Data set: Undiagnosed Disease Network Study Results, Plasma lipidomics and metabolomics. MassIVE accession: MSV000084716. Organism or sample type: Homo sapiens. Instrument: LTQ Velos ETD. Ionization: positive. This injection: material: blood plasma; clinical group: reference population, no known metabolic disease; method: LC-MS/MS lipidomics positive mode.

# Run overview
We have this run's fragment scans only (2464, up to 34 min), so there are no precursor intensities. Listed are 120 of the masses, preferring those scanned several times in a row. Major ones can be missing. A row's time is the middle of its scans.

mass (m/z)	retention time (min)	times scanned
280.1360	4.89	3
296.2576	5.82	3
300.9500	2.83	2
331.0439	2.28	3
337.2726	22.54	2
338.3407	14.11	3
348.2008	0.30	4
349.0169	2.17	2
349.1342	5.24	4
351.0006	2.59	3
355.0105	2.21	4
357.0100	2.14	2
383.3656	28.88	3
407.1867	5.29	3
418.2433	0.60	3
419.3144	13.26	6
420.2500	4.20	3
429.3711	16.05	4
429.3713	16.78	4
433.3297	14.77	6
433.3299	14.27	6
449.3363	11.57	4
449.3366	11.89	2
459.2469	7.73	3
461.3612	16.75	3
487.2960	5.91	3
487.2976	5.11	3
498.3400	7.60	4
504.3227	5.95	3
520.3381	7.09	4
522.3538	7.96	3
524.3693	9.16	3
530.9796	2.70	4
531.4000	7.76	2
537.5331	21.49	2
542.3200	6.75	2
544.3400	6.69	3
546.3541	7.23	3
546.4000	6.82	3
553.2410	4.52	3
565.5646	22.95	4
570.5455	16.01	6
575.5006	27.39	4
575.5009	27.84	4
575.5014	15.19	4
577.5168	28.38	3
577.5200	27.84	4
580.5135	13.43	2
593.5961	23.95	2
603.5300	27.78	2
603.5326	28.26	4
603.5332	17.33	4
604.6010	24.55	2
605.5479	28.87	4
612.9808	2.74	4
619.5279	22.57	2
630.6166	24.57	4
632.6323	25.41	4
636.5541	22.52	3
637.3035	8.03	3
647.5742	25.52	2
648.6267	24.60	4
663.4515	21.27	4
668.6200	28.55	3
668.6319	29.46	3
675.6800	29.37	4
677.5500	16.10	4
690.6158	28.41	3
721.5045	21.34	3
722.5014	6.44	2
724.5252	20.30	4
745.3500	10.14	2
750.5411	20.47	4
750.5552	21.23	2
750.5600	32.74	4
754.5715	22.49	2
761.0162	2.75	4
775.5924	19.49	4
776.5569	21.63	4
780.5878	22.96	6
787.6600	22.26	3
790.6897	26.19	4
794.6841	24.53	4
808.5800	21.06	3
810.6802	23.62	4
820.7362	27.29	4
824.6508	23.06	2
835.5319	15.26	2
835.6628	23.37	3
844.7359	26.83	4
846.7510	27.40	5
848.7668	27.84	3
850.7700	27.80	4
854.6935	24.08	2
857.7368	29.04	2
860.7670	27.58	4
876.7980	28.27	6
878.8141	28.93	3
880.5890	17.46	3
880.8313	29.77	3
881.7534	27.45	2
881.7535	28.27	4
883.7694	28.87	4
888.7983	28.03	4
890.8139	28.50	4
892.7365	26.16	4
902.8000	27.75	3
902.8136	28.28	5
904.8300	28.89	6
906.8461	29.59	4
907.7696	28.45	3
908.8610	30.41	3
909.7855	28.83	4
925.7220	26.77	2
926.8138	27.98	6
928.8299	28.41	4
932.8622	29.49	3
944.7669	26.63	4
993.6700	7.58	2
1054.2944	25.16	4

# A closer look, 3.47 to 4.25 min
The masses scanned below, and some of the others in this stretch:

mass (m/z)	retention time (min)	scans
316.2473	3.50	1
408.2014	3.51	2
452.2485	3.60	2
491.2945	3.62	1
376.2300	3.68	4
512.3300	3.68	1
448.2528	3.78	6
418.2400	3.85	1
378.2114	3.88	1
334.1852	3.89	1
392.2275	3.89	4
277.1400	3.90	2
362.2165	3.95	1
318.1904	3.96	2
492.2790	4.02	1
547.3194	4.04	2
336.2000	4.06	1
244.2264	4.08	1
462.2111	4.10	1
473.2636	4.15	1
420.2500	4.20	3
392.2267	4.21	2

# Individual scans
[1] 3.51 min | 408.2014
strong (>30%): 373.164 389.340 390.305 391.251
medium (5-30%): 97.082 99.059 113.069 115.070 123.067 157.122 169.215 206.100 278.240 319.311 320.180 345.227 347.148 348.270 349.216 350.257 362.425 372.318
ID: Mass differences fit H2O + NH3 to 373.164. Small ions: 157.122 C9H17O2+.

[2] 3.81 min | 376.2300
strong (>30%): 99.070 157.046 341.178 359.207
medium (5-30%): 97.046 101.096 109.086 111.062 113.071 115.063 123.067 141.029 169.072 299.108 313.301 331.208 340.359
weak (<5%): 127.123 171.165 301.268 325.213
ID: Small ions: 141.029 C5H5N2O3+, 101.096 C6H13O+.

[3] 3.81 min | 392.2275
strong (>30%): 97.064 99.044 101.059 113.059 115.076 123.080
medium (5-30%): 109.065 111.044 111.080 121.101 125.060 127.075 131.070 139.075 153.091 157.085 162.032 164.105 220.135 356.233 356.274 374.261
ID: Ion formula probably C18H34NO8+. (p = 0.64).
Assigned peaks:
97.064: C6H9O+
99.044: C5H7O2+
101.059: C5H9O2+
109.065: C7H9O+
111.044: C6H7O2+
111.080: C7H11O+
113.059: C6H9O2+
115.076: C6H11O2+
121.101: C9H13+
123.080: C8H11O+
125.060: C7H9O2+
127.075: C7H11O2+
131.070: C6H11O3+
139.075: C8H11O2+
153.091: C9H13O2+
157.085: C8H13O3+
162.032: C9H6O3+•

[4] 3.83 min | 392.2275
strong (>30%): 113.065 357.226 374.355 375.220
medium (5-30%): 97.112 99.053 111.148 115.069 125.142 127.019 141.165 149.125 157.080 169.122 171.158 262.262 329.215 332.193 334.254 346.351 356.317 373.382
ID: Ion formula probably C18H34NO8+. A better scan would help confirm this. Some main peaks are unassigned, so the spectrum may be mixed.

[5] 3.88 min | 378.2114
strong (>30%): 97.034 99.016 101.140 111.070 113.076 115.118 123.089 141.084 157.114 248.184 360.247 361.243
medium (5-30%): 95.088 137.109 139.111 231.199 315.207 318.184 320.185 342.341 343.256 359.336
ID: Ion formula probably C17H32NO8+. A better scan would help confirm this. Some main peaks are unassigned, so the spectrum may be mixed.

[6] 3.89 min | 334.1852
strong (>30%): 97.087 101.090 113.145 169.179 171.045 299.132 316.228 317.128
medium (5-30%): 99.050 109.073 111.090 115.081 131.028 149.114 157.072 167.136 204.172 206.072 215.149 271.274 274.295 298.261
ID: Ion formula C15H28NO7+; adduct and structure open. A better scan would help confirm this.

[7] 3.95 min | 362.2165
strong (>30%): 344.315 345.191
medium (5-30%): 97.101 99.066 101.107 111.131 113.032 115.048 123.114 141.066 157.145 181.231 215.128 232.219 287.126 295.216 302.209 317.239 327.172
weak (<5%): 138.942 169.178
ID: Ion formula C17H32NO7+; adduct and structure open. A better scan would help confirm this.

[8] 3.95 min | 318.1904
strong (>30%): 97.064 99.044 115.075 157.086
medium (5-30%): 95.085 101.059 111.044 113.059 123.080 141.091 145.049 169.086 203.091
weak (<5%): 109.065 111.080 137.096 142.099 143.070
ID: Ion C15H28NO6+, likely [M+NH4]+ of C15H24O6; structure open. (p = 0.87).
Structure candidates for C15H24O6 [M+NH4]+, most likely first:
CC=COC1C(C2COC(C)(C)O2)OC2OC(C)(C)OC21: 0.11
other: 0.89
Assigned peaks:
95.085: C7H11+
97.064: C6H9O+
99.044: C5H7O2+
101.059: C5H9O2+
109.065: C7H9O+
111.044: C6H7O2+
111.080: C7H11O+
113.059: C6H9O2+
115.075: C6H11O2+
123.080: C8H11O+ (C7H17NO5 lost)
137.096: C9H13O+ (C6H15NO5 lost)
141.091: C8H13O2+ (C7H15NO4 lost)
143.070: C7H11O3+ (C8H17NO3 lost)
145.049: C6H9O4+ (C9H19NO2 lost)
157.086: C8H13O3+ (C7H15NO3 lost)
169.086: C9H13O3+ (C6H15NO3 lost)
203.091: C9H15O5+ (C6H13NO lost)

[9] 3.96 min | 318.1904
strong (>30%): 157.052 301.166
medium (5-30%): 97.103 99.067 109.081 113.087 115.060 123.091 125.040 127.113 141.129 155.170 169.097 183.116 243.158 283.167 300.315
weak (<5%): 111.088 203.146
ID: Ion formula probably C15H28NO6+. A better scan would help confirm this.

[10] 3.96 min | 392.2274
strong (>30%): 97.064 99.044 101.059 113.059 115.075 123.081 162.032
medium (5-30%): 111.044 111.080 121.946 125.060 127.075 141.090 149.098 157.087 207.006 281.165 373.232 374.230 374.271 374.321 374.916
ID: Ion formula probably C18H34NO8+. (p = 0.64).
Assigned peaks:
97.064: C6H9O+
99.044: C5H7O2+
101.059: C5H9O2+
111.044: C6H7O2+
111.080: C7H11O+
113.059: C6H9O2+
115.075: C6H11O2+
123.081: C8H11O+
125.060: C7H9O2+
127.075: C7H11O2+
141.090: C8H13O2+
162.032: C9H6O3+•

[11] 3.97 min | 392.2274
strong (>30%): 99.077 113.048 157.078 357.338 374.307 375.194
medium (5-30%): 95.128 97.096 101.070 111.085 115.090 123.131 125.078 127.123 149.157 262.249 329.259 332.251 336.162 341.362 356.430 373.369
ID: Ion formula probably C18H34NO8+. A better scan would help confirm this. Some main peaks are unassigned, so the spectrum may be mixed.

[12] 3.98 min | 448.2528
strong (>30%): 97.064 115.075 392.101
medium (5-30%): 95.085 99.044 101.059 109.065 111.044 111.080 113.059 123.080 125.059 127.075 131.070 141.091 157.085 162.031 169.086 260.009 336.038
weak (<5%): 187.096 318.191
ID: Small ions: 157.085 C8H13O3+, 141.091 C8H13O2+, 131.070 C6H11O3+, 127.075 C7H11O2+, 125.059 C7H9O2+, 123.080 C8H11O+, 115.075 C6H11O2+, 113.059 C6H9O2+, 111.080 C7H11O+, 111.044 C6H7O2+, 109.065 C7H9O+, 101.059 C5H9O2+, 99.044 C5H7O2+, 97.064 C6H9O+, 95.085 C7H11+.

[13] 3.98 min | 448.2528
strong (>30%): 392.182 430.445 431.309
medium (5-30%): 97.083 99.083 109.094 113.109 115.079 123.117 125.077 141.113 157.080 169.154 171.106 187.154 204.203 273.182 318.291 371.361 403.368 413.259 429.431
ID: Small ions: 141.113 C6H13N4+, 123.117 C9H15+.

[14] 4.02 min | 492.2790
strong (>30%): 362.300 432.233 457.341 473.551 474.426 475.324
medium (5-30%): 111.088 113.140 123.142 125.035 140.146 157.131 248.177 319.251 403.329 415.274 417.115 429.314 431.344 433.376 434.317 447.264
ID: Ion formula C23H42NO10+; adduct and structure open. A better scan would help confirm this.

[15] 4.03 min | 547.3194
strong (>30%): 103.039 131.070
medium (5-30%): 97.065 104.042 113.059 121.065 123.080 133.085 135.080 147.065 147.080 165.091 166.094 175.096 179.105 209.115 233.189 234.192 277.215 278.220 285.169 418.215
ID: Small ions: 135.080 C9H11O+, 133.085 C6H13O3+, 131.070 C6H11O3+, 123.080 C8H11O+, 121.065 C8H9O+, 103.039 C4H7O3+, 97.065 C6H9O+. Tentative formulas, best first: C26H47N2O10+ 0.10.

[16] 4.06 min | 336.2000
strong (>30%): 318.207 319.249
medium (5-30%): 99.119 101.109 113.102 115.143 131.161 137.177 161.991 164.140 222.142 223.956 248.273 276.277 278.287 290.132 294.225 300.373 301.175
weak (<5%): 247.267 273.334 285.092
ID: Ion formula probably C15H30NO7+. Another ion of the same compound would help confirm this.

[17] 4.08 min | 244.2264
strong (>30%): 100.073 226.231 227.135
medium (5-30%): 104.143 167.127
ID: Ion formula probably C14H30NO2+. A better scan would help confirm this.

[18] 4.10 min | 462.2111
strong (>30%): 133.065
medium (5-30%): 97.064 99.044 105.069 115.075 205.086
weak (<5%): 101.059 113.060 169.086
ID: Tentative formulas, best first: C24H32NO8+ 0.84. Under C24H32NO8+: fragments: 205.086 C12H13O3+, 169.086 C9H13O3+, 133.065 C9H9O+, 115.075 C6H11O2+, 113.060 C6H9O2+, 105.069 C8H9+, 101.059 C5H9O2+, 99.044 C5H7O2+, 97.064 C6H9O+.

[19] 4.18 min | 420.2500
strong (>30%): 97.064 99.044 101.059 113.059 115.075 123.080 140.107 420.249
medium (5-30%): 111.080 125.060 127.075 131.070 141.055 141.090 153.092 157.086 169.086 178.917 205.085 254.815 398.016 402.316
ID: Small ions: 169.086 C9H13O3+, 157.086 C8H13O3+, 140.107 C8H14NO+, 131.070 C6H11O3+, 127.075 C7H11O2+, 125.060 C7H9O2+, 123.080 C8H11O+, 115.075 C6H11O2+, 113.059 C6H9O2+, 111.080 C7H11O+, 101.059 C5H9O2+, 99.044 C5H7O2+.

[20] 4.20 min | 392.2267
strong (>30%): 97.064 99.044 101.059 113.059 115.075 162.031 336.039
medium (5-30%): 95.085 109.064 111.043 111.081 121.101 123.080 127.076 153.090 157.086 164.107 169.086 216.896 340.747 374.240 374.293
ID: Ion formula probably C18H34NO8+. A better scan would help confirm this. (p = 0.70).
Assigned peaks:
95.085: C7H11+
97.064: C6H9O+
99.044: C5H7O2+
101.059: C5H9O2+
109.064: C7H9O+
111.043: C6H7O2+
111.081: C7H11O+
113.059: C6H9O2+
115.075: C6H11O2+
121.101: C9H13+
123.080: C8H11O+
127.076: C7H11O2+
153.090: C9H13O2+
157.086: C8H13O3+
162.031: C9H6O3+•
164.107: C10H14NO+
169.086: C9H13O3+

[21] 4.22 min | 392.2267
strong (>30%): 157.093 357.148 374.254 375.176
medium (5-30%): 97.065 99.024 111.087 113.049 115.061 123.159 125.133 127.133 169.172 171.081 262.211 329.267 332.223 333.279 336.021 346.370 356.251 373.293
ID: Ion formula probably C18H34NO8+. A better scan would help confirm this.

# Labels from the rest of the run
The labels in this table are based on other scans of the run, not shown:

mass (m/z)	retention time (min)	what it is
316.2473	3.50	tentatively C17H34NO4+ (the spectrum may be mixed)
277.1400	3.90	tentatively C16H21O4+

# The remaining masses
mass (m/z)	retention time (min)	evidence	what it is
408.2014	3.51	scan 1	no label
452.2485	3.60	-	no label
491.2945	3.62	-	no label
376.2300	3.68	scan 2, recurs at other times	no label (perhaps background, or a peak's tail)
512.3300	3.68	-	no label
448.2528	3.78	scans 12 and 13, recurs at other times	no label (perhaps background, or a peak's tail)
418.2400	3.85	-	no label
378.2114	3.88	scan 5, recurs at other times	tentatively C17H32NO8+ (the spectrum may be mixed) (perhaps background, or a peak's tail)
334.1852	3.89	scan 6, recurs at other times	probably C15H28NO7+ (perhaps background, or a peak's tail)
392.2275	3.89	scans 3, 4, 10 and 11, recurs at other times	tentatively C18H34NO8+ (perhaps background, or a peak's tail)
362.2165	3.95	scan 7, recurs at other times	probably C17H32NO7+ (perhaps background, or a peak's tail)
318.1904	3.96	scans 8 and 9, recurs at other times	probably C15H24O6 [M+NH4]+ (perhaps background, or a peak's tail)
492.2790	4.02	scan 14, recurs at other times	probably C23H42NO10+ (perhaps background, or a peak's tail)
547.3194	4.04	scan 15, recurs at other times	no label (perhaps background, or a peak's tail)
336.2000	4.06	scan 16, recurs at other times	tentatively C15H30NO7+ (perhaps background, or a peak's tail)
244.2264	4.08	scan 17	tentatively C14H30NO2+
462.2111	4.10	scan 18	no label
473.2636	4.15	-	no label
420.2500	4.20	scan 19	no label
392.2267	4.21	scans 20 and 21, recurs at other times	tentatively C18H34NO8+ (perhaps background, or a peak's tail)